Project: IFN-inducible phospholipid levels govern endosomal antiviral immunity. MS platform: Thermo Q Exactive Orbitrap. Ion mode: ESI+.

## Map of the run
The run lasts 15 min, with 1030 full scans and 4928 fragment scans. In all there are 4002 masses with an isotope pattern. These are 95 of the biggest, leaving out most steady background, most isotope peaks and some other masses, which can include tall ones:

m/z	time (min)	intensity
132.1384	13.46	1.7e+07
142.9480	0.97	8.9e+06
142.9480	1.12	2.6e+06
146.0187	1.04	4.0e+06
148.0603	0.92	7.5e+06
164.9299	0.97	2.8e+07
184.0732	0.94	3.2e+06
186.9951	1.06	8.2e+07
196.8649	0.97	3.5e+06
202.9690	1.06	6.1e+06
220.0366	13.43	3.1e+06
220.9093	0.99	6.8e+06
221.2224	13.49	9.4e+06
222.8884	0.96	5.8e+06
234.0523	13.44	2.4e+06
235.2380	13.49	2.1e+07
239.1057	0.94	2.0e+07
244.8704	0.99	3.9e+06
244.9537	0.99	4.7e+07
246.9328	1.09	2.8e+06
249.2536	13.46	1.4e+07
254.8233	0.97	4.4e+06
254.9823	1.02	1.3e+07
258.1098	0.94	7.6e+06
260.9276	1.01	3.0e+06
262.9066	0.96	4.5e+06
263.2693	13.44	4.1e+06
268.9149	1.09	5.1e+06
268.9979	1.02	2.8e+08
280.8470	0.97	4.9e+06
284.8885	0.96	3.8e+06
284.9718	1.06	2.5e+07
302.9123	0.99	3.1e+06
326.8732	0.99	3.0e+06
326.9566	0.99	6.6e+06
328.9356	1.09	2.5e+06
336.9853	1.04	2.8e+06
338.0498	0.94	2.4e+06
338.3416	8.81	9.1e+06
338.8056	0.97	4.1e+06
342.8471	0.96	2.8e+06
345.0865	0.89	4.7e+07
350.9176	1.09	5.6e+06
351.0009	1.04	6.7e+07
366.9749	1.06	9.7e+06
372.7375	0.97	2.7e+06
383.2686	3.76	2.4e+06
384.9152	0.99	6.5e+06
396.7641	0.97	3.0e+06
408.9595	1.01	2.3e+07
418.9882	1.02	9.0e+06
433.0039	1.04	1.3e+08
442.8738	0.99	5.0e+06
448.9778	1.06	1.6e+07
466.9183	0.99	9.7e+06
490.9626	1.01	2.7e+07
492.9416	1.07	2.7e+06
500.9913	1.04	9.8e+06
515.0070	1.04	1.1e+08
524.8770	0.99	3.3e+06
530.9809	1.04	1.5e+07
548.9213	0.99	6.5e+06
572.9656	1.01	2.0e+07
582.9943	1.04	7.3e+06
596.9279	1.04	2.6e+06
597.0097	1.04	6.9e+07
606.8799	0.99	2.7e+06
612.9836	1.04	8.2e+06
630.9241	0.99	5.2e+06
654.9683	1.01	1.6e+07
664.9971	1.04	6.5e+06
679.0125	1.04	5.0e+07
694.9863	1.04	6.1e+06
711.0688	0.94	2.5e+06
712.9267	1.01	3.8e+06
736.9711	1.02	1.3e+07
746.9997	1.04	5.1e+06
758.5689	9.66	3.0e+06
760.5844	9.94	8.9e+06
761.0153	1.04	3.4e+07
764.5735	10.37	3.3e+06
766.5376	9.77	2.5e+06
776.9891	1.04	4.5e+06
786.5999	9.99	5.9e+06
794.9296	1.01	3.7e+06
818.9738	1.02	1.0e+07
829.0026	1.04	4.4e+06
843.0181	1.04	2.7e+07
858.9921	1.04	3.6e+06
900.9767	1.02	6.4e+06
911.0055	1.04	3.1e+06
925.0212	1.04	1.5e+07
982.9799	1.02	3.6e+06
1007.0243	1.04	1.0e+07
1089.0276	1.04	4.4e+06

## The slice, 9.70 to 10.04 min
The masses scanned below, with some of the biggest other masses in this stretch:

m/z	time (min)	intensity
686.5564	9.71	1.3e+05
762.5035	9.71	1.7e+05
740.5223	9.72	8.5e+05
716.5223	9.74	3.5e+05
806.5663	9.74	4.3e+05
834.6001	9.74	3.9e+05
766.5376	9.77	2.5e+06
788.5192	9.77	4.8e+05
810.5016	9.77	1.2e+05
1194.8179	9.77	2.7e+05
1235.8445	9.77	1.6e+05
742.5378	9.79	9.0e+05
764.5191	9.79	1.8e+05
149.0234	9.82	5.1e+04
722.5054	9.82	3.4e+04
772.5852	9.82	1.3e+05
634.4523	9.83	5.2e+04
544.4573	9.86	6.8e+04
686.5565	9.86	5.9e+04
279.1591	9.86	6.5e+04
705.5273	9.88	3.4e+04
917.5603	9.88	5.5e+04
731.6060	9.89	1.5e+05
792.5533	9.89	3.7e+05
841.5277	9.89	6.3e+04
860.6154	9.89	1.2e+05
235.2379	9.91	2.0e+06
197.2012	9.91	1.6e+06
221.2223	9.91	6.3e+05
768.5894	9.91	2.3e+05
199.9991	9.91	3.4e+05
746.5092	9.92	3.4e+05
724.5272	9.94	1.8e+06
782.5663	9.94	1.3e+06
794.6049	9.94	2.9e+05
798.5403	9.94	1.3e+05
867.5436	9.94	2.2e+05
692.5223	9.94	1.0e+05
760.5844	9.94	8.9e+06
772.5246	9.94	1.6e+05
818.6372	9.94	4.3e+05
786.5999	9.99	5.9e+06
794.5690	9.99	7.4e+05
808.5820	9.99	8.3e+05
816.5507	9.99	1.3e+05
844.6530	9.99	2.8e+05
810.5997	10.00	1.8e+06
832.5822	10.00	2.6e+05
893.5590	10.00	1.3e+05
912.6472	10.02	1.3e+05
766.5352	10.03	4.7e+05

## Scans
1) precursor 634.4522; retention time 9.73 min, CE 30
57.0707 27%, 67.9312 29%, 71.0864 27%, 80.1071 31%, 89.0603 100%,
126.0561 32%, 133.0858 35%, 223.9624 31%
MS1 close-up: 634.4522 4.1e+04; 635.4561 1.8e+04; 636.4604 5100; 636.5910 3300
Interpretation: Composition C33H64NO10+; not identified further. Estimated probability 0.97.
Peak formulas, by exact mass:
- m/z 57.0707 C4H9+
- m/z 71.0864 C5H11+
- m/z 89.0603 C4H9O2+
- m/z 133.0858 C6H13O3+

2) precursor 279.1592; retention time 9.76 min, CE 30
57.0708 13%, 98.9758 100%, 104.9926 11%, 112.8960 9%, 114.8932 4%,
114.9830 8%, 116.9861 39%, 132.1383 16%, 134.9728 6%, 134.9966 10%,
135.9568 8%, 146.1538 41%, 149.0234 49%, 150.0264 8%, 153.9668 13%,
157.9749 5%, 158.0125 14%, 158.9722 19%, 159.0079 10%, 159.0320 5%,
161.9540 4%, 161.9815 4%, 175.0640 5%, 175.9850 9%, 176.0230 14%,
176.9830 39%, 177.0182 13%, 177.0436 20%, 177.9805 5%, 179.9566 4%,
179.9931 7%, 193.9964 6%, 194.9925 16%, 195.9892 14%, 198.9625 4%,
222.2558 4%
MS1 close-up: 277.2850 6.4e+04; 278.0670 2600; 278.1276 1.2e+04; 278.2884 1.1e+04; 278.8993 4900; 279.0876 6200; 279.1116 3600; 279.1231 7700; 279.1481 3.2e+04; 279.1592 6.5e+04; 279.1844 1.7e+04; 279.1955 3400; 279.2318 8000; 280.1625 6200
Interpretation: Composition C16H23O4+; not identified further. Much of the strong signal is not assigned to this ion. The spectrum may be mixed.

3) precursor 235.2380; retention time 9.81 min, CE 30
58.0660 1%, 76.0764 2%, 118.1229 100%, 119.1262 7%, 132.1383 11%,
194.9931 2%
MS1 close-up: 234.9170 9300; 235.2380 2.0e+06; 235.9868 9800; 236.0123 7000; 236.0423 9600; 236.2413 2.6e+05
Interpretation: Possibly a dimer of the ion at 118.1229. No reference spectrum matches. Formula: undetermined. By mass alone: 132.1383 C7H18NO+, 118.1229 C6H16NO+.

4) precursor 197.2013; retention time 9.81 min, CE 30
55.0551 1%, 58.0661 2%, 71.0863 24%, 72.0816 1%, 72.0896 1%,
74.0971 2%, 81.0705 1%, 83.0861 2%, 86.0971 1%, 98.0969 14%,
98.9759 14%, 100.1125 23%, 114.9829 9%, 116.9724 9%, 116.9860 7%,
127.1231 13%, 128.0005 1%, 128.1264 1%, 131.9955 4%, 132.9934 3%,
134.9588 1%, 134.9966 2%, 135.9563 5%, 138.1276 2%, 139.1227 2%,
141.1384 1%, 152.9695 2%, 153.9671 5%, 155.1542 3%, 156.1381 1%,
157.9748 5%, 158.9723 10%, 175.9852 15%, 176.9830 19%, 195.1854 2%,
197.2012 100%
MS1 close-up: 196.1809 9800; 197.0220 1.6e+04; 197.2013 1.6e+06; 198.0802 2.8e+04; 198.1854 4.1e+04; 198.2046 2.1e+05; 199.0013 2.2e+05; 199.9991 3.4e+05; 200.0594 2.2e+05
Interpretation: Ion formula probably C12H25N2+. The call may need more than this one scan.

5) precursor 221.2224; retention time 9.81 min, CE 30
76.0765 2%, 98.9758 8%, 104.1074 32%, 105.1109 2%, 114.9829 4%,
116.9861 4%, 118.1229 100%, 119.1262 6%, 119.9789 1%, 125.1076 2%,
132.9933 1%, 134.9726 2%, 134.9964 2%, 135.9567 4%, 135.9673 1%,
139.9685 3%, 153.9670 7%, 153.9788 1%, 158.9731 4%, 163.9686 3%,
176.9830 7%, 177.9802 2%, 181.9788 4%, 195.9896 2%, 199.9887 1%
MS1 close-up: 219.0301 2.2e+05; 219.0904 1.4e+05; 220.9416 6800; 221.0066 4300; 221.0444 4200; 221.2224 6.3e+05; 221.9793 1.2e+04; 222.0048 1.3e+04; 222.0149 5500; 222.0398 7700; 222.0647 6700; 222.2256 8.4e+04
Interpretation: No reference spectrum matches. Formula: undetermined. By mass alone: 118.1229 C6H16NO+, 104.1074 C5H14NO+. Commonly read as 104.1074 (choline), though other structures fit.

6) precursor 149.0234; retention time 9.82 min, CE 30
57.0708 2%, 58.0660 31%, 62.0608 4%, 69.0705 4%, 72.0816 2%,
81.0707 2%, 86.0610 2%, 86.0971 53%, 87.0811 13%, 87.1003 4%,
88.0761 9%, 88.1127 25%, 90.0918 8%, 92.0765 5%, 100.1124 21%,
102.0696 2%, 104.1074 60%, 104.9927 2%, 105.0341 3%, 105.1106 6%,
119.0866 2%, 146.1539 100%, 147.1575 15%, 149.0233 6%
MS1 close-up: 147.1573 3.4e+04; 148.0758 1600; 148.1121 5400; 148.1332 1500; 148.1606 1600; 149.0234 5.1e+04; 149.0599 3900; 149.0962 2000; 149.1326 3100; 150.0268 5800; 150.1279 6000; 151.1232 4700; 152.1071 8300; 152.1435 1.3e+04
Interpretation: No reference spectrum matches. Formula: undetermined.

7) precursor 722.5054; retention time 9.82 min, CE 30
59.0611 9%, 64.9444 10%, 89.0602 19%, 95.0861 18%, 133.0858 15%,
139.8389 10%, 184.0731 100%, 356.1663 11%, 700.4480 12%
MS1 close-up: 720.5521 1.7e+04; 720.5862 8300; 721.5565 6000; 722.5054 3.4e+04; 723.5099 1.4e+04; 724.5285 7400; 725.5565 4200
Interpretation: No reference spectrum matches. Formula: undetermined. By mass alone: 95.0861 C7H11+, 89.0602 C4H9O2+, 59.0611 C2H7N2+. Commonly read as 89.0602 (polyethylene glycol unit), though other structures fit.

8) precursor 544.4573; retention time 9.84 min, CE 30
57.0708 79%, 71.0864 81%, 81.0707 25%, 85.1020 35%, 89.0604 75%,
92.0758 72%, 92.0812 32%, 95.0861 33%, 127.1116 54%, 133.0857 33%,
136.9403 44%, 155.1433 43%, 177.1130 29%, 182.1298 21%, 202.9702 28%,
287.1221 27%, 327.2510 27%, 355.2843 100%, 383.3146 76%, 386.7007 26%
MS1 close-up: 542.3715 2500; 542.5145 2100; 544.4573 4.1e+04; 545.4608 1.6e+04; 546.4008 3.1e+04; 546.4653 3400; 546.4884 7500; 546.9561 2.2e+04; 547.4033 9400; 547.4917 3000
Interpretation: Composition C31H62NO6+; not identified further. Estimated probability 0.92. Likely class: Glycerolipids.
Peak formulas, by exact mass:
- m/z 57.0708 C4H9+
- m/z 71.0864 C5H11+
- m/z 81.0707 C6H9+
- m/z 85.1020 C6H13+
- m/z 95.0861 C7H11+
- m/z 127.1116 C8H15O+
- m/z 155.1433 C10H19O+

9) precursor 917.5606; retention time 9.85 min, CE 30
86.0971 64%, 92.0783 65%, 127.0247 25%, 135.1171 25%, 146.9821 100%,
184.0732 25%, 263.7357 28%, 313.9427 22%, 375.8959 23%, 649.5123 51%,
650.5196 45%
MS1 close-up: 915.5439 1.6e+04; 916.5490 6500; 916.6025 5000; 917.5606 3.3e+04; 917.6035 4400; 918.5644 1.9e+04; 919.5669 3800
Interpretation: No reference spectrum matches. Formula: undetermined. By mass alone: 135.1171 C10H15+, 86.0971 C5H12N+.

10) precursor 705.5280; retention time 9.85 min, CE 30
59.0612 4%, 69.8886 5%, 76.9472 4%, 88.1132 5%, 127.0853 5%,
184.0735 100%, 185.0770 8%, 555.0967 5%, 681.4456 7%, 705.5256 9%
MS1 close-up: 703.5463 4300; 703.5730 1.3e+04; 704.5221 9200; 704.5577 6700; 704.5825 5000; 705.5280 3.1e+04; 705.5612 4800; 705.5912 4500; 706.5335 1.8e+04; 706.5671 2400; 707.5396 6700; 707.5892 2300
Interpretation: Likely the lipid PC 30:1 (C38H74NO8P, [M+H]+). The selected precursor is its M+1 isotope peak. Estimated probability 0.85.

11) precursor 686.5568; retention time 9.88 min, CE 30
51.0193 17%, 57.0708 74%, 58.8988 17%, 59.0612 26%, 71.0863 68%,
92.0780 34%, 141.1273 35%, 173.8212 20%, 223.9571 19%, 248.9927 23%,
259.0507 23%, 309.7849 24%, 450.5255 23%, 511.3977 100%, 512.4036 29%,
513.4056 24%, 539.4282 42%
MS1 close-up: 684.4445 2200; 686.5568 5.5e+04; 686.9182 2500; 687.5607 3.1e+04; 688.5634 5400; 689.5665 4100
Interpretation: Ion formula probably C39H76NO8+.

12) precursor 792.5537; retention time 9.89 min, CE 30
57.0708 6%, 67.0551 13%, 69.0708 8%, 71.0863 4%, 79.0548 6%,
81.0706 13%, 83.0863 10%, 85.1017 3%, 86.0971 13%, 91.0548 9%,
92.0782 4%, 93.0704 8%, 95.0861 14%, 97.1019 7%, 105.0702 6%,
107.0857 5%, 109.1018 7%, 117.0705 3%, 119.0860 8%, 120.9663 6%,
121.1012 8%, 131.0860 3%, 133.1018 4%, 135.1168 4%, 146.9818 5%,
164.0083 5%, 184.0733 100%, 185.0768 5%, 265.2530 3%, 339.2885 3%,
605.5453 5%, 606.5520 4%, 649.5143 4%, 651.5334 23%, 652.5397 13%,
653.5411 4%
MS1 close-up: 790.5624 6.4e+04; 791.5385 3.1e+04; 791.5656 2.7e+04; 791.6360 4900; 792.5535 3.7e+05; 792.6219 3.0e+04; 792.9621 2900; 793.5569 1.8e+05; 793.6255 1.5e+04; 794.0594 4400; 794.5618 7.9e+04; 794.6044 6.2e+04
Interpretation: Ion formula probably C45H79NO8P+. Estimated probability 0.85. Likely class: Glycerophospholipids.
Peak formulas, by exact mass:
- m/z 57.0708 C4H9+
- m/z 67.0551 C5H7+
- m/z 69.0708 C5H9+
- m/z 79.0548 C6H7+
- m/z 81.0706 C6H9+
- m/z 83.0863 C6H11+
- m/z 86.0971 C5H12N+
- m/z 91.0548 C7H7+
- m/z 93.0704 C7H9+
- m/z 95.0861 C7H11+
- m/z 97.1019 C7H13+
- m/z 105.0702 C8H9+
- m/z 107.0857 C8H11+
- m/z 109.1018 C8H13+
- m/z 119.0860 C9H11+
- m/z 121.1012 C9H13+
- m/z 135.1168 C10H15+
- m/z 184.0733 C5H15NO4P+

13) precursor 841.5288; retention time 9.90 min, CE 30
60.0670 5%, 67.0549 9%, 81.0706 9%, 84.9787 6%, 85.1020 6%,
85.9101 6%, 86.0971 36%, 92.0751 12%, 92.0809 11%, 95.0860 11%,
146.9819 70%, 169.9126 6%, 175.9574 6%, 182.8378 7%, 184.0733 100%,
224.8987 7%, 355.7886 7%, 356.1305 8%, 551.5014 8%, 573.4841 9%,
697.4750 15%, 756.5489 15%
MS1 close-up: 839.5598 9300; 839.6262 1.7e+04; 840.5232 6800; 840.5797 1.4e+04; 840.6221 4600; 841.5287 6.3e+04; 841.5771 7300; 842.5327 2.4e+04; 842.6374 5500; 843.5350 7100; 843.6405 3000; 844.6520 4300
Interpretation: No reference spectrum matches. Formula: undetermined. By mass alone: 95.0860 C7H11+, 86.0971 C5H12N+, 85.1020 C6H13+, 81.0706 C6H9+, 67.0549 C5H7+.

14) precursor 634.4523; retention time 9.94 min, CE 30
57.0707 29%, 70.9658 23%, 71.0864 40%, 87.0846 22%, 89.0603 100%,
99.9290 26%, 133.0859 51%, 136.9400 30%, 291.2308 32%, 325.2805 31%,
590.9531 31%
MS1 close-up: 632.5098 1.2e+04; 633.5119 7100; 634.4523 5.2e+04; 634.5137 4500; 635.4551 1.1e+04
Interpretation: [M+NH4]+ of C33H60O10; best candidate, uncertain: Nonoxynol-9, CCCCCCCCCc1ccc(OCCOCCOCCOCCOCCOCCOCCOCCOCCO)cc1. Estimated probability 0.69.
Candidates for C33H60O10 [M+NH4]+, with the chance of each:
- Nonoxynol-9, CCCCCCCCCc1ccc(OCCOCCOCCOCCOCCOCCOCCOCCOCCO)cc1 (0.69)
- something else (0.31)
Peak formulas, by exact mass:
- m/z 57.0707 C4H9+
- m/z 71.0864 C5H11+
- m/z 89.0603 C4H9O2+
- m/z 133.0859 C6H13O3+

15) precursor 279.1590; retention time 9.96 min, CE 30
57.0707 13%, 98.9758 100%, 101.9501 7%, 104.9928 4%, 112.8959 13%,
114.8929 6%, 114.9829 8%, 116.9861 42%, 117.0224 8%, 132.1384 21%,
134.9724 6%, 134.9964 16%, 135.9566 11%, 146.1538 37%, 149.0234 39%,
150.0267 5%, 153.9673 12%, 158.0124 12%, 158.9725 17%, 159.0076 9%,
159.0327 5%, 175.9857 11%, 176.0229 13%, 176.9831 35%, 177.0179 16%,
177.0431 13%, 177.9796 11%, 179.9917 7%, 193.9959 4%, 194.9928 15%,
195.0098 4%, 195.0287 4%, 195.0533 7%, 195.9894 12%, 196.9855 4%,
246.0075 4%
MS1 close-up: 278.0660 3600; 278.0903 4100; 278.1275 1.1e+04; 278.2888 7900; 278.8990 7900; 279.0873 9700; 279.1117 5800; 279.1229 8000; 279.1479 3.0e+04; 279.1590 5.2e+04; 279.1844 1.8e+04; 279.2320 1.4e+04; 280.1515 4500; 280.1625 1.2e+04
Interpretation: Composition C16H23O4+; not identified further. Much of the strong signal is not assigned to this ion. The spectrum may be mixed.

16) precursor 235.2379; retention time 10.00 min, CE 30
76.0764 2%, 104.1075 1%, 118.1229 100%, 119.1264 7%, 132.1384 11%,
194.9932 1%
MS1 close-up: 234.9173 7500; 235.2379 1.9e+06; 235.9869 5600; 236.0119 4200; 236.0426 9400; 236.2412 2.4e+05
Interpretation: Ion formula probably C12H31N2O2+. The call may need more than this one scan. Estimated probability 0.67.
Peak formulas, by exact mass:
- m/z 118.1229 C6H16NO+
- m/z 132.1384 C7H18NO+

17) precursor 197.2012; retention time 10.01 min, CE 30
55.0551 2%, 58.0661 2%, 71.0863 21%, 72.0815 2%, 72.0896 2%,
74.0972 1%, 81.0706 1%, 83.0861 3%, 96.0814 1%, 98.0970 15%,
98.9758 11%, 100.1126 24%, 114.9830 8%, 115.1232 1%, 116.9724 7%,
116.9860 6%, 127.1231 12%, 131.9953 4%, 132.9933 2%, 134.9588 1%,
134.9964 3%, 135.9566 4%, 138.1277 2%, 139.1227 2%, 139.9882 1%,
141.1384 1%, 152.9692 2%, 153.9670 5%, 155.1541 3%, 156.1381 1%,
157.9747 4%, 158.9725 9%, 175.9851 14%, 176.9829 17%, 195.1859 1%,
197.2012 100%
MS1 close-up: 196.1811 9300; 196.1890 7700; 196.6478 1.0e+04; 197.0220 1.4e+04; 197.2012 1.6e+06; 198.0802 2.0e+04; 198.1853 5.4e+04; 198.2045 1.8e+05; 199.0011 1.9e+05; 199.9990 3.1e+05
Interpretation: Ion formula probably C12H25N2+. The call may need more than this one scan.

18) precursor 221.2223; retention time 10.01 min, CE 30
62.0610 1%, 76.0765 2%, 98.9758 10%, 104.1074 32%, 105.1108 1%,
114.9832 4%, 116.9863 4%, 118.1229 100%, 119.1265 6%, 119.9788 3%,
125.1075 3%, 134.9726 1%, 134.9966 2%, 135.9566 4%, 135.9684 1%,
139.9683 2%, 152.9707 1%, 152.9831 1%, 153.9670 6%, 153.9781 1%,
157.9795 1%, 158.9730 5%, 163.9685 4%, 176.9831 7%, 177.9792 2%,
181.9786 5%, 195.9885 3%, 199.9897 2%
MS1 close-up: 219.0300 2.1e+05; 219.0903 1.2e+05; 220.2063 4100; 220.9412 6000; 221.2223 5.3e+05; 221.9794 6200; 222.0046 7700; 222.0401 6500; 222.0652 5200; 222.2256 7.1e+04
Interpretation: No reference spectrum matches. Formula: undetermined. By mass alone: 118.1229 C6H16NO+, 104.1074 C5H14NO+. Commonly read as 104.1074 (choline), though other structures fit.

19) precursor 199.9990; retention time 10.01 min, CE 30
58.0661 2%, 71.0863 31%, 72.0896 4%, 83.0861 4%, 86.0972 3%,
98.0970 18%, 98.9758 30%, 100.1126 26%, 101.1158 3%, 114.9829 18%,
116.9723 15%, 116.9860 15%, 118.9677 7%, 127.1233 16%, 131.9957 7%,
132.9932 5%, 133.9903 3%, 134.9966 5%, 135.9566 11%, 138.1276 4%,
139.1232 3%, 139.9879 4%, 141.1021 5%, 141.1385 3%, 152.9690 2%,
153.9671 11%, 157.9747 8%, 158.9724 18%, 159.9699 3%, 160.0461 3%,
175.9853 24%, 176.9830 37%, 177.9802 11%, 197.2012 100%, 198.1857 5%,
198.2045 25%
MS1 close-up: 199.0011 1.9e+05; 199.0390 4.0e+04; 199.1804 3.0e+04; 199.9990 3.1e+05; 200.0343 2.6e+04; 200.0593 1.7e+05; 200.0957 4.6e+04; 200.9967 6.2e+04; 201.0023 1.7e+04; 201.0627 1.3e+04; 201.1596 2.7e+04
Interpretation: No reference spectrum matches. Formula: undetermined. The spectrum may be mixed.

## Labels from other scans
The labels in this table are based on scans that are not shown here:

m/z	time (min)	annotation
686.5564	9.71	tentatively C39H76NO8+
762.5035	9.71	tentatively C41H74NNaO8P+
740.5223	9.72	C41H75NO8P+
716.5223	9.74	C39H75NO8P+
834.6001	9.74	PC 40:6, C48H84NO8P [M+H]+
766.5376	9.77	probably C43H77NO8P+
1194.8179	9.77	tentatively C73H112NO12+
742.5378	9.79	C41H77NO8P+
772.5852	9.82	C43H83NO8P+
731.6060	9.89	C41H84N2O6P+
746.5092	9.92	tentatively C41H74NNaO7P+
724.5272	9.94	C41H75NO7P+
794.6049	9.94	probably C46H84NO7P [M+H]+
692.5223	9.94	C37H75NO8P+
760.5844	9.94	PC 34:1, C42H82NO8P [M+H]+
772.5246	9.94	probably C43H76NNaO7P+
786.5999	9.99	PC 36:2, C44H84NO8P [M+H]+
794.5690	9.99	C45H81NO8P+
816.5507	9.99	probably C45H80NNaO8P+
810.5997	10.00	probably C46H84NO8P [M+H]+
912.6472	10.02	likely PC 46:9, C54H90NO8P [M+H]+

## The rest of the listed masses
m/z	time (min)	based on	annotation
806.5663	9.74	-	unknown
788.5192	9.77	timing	probably [M+Na]+ of the molecule that gives 766.5376 (C43H76NO8P)
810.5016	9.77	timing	probably [M+2Na-H]+ of the molecule that gives 766.5376 (C43H76NO8P)
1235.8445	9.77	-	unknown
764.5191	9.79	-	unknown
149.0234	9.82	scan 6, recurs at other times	unknown (perhaps background, or a peak's tail)
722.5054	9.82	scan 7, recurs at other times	unknown (perhaps background, or a peak's tail)
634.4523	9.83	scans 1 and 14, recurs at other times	tentatively Nonoxynol-9, C33H60O10 [M+NH4]+, usually a lab contaminant (perhaps background, or a peak's tail)
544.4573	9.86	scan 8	C31H62NO6+
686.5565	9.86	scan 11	tentatively C39H76NO8+
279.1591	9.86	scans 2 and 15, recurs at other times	probably C16H23O4+ (the spectrum may be mixed) (perhaps background, or a peak's tail)
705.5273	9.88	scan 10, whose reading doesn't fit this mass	unknown
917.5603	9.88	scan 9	unknown
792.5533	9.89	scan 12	tentatively C45H79NO8P+
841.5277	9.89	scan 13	unknown
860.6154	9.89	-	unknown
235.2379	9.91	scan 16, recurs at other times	tentatively C12H31N2O2+ (perhaps background, or a peak's tail)
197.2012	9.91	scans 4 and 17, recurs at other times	tentatively C12H25N2+ (perhaps background, or a peak's tail)
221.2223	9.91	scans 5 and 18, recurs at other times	unknown (perhaps background, or a peak's tail)
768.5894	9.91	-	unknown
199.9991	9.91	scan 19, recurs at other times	unknown (perhaps background, or a peak's tail)
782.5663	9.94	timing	probably [M+Na]+ of the molecule that gives 760.5844 (PC 34:1)
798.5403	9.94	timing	probably [M+K]+ of the molecule that gives 760.5844 (PC 34:1)
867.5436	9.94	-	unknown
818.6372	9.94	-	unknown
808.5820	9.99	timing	probably [M+Na]+ of the molecule that gives 786.5999 (PC 36:2)
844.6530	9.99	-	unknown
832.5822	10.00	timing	probably [M+Na]+ of the molecule that gives 810.5997 (C46H84NO8P)
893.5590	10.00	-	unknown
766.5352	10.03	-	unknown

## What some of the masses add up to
- At 9.77 min, 3 masses probably come from one molecule, C43H76NO8P: 766.5376 [M+H]+, 788.5192 [M+Na]+ and 810.5016 [M+2Na-H]+.
- At 9.94 min, 3 masses probably come from one molecule, PC 34:1 (C42H82NO8P): 760.5844 [M+H]+, 782.5663 [M+Na]+ and 798.5403 [M+K]+.
- At 9.99 min, 2 masses probably come from one molecule, PC 36:2 (C44H84NO8P): 786.5999 [M+H]+ and 808.5820 [M+Na]+.
- At 10.00 min, 2 masses probably come from one molecule, C46H84NO8P: 810.5997 [M+H]+ and 832.5822 [M+Na]+.